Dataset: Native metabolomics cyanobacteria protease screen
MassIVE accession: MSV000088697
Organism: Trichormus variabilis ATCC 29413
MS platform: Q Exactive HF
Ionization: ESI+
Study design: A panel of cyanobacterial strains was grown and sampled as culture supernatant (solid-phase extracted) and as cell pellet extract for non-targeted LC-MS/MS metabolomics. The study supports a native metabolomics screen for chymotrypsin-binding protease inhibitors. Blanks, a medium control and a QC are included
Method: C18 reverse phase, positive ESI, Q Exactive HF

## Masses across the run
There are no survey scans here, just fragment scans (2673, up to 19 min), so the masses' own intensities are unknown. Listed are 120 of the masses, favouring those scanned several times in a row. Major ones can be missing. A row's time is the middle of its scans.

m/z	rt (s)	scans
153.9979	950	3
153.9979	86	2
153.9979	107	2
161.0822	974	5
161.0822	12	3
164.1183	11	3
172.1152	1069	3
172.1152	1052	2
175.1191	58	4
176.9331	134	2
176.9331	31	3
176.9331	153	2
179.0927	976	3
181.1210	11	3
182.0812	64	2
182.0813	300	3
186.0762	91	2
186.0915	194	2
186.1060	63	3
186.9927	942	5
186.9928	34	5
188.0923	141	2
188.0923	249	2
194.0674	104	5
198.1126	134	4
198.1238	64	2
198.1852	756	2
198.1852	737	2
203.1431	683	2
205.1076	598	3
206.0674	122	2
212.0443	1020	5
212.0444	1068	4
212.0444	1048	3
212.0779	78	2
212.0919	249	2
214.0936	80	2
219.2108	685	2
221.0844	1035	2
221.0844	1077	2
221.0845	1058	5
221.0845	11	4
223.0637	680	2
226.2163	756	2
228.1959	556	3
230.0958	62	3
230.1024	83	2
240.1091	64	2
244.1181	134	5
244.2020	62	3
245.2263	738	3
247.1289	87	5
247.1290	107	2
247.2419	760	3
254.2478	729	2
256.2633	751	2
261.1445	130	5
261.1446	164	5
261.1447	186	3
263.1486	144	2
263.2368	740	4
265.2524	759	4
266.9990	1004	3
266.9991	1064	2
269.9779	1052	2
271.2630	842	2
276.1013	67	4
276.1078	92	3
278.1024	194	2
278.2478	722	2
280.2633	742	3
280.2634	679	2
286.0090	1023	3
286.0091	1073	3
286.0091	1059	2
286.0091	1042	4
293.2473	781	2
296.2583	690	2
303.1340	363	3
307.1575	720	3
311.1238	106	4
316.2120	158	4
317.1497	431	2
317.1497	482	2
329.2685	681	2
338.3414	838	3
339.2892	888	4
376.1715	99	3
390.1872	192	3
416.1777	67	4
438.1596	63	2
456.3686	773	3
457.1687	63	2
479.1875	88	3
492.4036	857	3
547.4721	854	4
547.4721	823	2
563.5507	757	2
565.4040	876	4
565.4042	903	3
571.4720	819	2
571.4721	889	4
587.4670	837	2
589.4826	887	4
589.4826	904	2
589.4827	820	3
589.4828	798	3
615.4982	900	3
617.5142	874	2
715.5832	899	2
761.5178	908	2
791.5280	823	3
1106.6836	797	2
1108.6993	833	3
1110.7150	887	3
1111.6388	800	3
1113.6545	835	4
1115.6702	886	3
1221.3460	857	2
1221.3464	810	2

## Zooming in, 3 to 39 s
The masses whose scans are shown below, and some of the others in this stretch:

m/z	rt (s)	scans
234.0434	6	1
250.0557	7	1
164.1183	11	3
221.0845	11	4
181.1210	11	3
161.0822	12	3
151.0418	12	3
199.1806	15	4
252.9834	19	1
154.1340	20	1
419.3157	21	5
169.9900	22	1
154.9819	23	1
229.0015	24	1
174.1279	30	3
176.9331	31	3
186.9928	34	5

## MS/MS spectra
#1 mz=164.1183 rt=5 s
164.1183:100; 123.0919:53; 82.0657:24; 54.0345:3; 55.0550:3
Composition C9H14N3+; not identified further.
Assigned peaks:
- m/z 54.0345 C3H4N+
- m/z 55.0550 C4H7+
- m/z 82.0657 C5H8N+
- m/z 123.0919 C7H11N2+
- m/z 164.1183 precursor

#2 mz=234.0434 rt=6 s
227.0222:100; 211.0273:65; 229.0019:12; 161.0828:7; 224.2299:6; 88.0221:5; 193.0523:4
Likely calcium adduct ion: CaC10H12NO3+.

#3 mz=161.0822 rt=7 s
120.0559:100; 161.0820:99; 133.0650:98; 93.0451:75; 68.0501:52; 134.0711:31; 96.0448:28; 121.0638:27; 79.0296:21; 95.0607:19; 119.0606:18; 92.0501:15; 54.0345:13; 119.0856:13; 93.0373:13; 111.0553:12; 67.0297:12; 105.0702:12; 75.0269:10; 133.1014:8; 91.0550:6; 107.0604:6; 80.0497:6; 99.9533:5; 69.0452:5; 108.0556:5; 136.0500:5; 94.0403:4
Composition C8H9N4+; not identified further.
Assigned peaks:
- m/z 54.0345 C3H4N+
- m/z 67.0297 C3H3N2+
- m/z 68.0501 C4H6N+
- m/z 69.0452 C3H5N2+
- m/z 79.0296 C4H3N2+
- m/z 80.0497 C5H6N+
- m/z 92.0501 C6H6N+
- m/z 93.0451 C5H5N2+
- m/z 95.0607 C5H7N2+
- m/z 107.0604 C6H7N2+
- m/z 108.0556 C5H6N3+
- m/z 119.0606 C7H7N2+
- m/z 120.0559 C6H6N3+
- m/z 121.0638 C6H7N3+•
- m/z 161.0820 precursor

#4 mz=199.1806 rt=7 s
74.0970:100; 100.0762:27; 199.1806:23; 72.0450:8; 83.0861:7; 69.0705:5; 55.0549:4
Ion C11H23N2O+, likely [M+H]+ of C11H22N2O; structure open. Likely class: Organic carbonic acids and derivatives.
Assigned peaks:
- m/z 55.0549 C4H7+
- m/z 69.0705 C5H9+
- m/z 72.0450 C3H6NO+
- m/z 74.0970 C4H12N+
- m/z 83.0861 C6H11+
- m/z 100.0762 C5H10NO+
- m/z 199.1806 precursor
Possible structures for C11H22N2O [M+H]+ (probability):
- 3-cyclohexyl-1,1-diethylurea, CCN(CC)C(=O)NC1CCCCC1 (0.20)
- not listed (0.80)

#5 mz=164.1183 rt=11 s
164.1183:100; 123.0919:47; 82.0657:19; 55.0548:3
Composition C9H14N3+; not identified further.
Assigned peaks:
- m/z 55.0548 C4H7+
- m/z 82.0657 C5H8N+
- m/z 123.0919 C7H11N2+
- m/z 164.1183 precursor

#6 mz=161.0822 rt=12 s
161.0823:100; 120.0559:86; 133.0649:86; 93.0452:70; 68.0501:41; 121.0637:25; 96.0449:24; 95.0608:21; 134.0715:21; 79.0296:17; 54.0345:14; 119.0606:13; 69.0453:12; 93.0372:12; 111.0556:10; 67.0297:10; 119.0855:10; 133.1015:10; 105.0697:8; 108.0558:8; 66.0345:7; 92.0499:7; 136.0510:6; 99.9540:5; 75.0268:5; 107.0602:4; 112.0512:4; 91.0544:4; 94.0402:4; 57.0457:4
Composition C8H9N4+; not identified further.
Assigned peaks:
- m/z 54.0345 C3H4N+
- m/z 57.0457 C2H5N2+
- m/z 66.0345 C4H4N+
- m/z 67.0297 C3H3N2+
- m/z 68.0501 C4H6N+
- m/z 69.0453 C3H5N2+
- m/z 79.0296 C4H3N2+
- m/z 92.0499 C6H6N+
- m/z 93.0452 C5H5N2+
- m/z 95.0608 C5H7N2+
- m/z 107.0602 C6H7N2+
- m/z 108.0558 C5H6N3+
- m/z 119.0606 C7H7N2+
- m/z 120.0559 C6H6N3+
- m/z 121.0637 C6H7N3+•
- m/z 134.0715 C7H8N3+
- m/z 161.0823 precursor

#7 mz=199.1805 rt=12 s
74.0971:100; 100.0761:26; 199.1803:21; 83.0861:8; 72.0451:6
Ion C11H23N2O+, likely [M+H]+ of C11H22N2O; structure open. Likely class: Organic carbonic acids and derivatives.
Assigned peaks:
- m/z 72.0451 C3H6NO+
- m/z 74.0971 C4H12N+
- m/z 83.0861 C6H11+
- m/z 100.0761 C5H10NO+
- m/z 199.1803 precursor
Possible structures for C11H22N2O [M+H]+ (probability):
- 3-cyclohexyl-1,1-diethylurea, CCN(CC)C(=O)NC1CCCCC1 (0.20)
- not listed (0.80)

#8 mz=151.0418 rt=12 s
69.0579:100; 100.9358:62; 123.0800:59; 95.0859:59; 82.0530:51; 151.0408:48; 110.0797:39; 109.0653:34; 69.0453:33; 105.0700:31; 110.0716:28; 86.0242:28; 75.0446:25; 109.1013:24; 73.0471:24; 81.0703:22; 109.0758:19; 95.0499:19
By mass alone: 95.0499 C6H7O+, 75.0446 C3H7O2+. No formula scored well. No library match.

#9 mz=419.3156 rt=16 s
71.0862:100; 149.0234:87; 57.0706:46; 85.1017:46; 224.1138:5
Best formula C26H42O4 as [M+H]+; not identified further.
Assigned peaks:
- m/z 57.0706 C4H9+
- m/z 71.0862 C5H11+
- m/z 85.1017 C6H13+
- m/z 149.0234 C8H5O3+

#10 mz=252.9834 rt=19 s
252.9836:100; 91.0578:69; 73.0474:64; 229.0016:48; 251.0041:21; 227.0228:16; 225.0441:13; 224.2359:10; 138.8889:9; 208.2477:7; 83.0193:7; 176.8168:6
Reads as metal adduct ion.

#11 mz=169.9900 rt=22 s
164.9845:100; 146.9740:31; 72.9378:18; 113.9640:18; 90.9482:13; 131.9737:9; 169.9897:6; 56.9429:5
Reads as inorganic or metal-containing ion.

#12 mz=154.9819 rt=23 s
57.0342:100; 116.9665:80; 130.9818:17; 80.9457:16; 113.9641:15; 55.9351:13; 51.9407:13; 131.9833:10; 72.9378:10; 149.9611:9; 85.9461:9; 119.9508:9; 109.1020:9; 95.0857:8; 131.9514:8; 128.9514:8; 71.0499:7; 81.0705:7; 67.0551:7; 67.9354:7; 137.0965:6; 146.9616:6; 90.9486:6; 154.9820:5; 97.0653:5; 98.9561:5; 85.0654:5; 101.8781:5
Reads as inorganic or metal-containing ion.

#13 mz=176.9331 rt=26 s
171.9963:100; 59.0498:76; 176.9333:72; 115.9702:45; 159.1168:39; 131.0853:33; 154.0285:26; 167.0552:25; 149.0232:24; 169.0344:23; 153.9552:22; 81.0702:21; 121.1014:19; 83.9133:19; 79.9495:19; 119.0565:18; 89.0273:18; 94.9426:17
No formula scored well. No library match.

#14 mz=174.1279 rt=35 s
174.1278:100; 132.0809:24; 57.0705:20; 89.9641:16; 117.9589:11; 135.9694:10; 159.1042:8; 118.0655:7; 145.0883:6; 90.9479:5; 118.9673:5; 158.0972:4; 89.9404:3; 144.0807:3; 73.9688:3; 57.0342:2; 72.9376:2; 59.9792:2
[M+H]+ of C12H15N; best candidate, uncertain: 2,2,4-Trimethyl-1,2-dihydroquinoline, CC1=CC(C)(C)Nc2ccccc21.
Assigned peaks:
- m/z 57.0705 C4H9+
- m/z 118.0655 C8H8N+
- m/z 132.0809 C9H10N+
- m/z 144.0807 C10H10N+
- m/z 145.0883 C10H11N+•
- m/z 158.0972 C11H12N+
- m/z 159.1042 C11H13N+•
- m/z 174.1278 precursor
Possible structures for C12H15N [M+H]+ (probability):
- 2,2,4-Trimethyl-1,2-dihydroquinoline, CC1=CC(C)(C)Nc2ccccc21 (0.65)
- 3-tert-butyl-1H-indole, CC(C)(C)c1c[nH]c2ccccc12 (0.06)
- 2-tert-butyl-3H-indole, CC(C)(C)C1=Nc2ccccc2C1 (0.04)
- not listed (0.25)

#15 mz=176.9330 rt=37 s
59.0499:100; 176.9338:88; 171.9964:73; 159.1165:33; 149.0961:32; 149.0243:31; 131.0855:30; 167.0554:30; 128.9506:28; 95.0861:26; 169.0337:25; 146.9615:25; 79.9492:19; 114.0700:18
No formula scored well. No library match.

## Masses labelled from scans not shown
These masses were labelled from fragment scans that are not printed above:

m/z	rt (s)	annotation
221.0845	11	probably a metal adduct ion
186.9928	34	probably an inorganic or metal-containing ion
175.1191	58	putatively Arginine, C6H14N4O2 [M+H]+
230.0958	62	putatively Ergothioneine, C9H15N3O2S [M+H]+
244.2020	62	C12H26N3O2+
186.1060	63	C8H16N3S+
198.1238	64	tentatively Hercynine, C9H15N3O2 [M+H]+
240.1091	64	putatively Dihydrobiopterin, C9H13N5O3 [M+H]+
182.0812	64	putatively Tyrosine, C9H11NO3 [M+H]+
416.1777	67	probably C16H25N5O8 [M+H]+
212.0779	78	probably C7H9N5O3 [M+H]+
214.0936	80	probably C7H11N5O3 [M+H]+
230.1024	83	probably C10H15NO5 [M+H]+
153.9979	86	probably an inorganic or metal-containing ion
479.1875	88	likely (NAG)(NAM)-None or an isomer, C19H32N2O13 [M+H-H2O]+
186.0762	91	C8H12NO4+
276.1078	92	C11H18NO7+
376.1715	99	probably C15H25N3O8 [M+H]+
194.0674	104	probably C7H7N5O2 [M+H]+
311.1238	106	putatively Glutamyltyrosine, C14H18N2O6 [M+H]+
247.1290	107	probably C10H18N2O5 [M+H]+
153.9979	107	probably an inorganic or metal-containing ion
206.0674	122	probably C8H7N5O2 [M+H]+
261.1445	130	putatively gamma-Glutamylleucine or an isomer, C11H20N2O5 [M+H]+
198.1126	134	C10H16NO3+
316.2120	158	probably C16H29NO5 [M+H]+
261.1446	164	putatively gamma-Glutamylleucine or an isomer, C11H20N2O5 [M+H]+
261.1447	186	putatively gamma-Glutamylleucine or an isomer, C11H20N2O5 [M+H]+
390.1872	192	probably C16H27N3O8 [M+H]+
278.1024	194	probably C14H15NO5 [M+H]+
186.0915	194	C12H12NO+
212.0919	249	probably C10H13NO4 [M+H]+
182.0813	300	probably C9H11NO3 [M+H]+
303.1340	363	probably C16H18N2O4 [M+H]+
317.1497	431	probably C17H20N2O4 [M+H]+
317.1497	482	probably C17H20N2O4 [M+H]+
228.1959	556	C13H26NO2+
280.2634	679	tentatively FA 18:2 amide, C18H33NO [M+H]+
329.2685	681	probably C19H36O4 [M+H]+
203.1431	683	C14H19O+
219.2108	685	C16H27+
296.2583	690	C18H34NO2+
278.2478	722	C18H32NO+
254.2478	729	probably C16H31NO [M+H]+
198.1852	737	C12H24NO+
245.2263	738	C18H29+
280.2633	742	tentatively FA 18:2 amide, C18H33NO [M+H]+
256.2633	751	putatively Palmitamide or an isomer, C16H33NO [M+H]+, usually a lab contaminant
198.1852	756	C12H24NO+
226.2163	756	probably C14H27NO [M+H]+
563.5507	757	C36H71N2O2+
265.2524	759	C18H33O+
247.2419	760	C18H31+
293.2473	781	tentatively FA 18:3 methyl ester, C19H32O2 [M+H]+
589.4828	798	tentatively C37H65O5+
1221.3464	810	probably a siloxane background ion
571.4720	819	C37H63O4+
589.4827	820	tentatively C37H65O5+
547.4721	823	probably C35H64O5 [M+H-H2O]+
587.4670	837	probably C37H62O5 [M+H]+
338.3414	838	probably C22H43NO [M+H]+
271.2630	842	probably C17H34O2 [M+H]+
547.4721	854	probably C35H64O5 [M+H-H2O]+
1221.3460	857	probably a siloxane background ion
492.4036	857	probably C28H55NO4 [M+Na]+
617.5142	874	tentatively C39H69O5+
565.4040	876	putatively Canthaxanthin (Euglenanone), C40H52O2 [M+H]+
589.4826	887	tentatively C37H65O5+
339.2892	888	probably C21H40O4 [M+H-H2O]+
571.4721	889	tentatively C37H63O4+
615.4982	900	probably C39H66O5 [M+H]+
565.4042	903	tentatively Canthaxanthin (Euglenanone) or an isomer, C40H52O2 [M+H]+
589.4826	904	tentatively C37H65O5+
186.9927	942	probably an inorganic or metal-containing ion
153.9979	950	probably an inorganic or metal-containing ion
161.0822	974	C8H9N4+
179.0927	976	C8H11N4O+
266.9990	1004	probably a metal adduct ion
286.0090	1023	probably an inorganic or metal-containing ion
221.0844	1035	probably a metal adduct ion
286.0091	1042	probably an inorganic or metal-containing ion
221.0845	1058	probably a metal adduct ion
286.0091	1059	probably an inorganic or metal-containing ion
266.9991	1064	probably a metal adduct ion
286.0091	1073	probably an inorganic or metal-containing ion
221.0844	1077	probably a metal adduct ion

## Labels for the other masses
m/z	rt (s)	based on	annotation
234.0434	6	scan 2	probably a calcium adduct ion
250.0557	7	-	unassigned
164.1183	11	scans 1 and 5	C9H14N3+
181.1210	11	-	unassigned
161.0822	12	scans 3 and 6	C8H9N4+
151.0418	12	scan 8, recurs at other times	unassigned (perhaps background, or a peak's tail)
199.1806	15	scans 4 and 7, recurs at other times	probably C11H22N2O [M+H]+ (perhaps background, or a peak's tail)
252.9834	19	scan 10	probably a metal adduct ion
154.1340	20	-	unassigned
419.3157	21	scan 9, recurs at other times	probably C26H42O4 [M+H]+ (perhaps background, or a peak's tail)
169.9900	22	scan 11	probably an inorganic or metal-containing ion
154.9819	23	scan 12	probably an inorganic or metal-containing ion
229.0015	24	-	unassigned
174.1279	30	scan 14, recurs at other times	tentatively 2,2,4-Trimethyl-1,2-dihydroquinoline, C12H15N [M+H]+, usually a lab contaminant (perhaps background, or a peak's tail)
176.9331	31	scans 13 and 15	unassigned
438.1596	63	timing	probably [M+Na]+ of the molecule that gives 416.1777 (C16H25N5O8)
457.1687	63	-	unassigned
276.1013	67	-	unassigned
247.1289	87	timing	probably [M+NH4]+ of the molecule that gives 230.1024 (C10H15NO5)
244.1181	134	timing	probably [M+H-NH3]+ of the molecule that gives 261.1445 (putatively gamma-Glutamylleucine or an isomer)
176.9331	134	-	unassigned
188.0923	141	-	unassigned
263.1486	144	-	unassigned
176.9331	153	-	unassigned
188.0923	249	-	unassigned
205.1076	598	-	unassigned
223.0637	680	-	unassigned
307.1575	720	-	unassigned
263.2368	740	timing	probably [M+H-NH3]+ of the molecule that gives 280.2633 (tentatively FA 18:2 amide)
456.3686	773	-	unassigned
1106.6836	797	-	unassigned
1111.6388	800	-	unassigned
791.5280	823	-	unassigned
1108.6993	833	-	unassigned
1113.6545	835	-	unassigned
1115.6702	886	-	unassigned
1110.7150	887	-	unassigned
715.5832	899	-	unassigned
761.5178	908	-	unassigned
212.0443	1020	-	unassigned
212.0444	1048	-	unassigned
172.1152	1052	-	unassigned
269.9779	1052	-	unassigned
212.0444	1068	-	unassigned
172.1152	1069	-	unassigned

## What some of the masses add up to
- At 67 s, 2 masses probably come from one molecule, C16H25N5O8: 416.1777 [M+H]+ and 438.1596 [M+Na]+.
- At 83 s, 2 masses probably come from one molecule, C10H15NO5: 230.1024 [M+H]+ and 247.1289 [M+NH4]+.
- At 130 s, 2 masses probably come from one molecule, putatively gamma-Glutamylleucine or an isomer (C11H20N2O5): 261.1445 [M+H]+ and 244.1181 [M+H-NH3]+.
- At 742 s, 2 masses probably come from one molecule, tentatively FA 18:2 amide (C18H33NO): 280.2633 [M+H]+ and 263.2368 [M+H-NH3]+.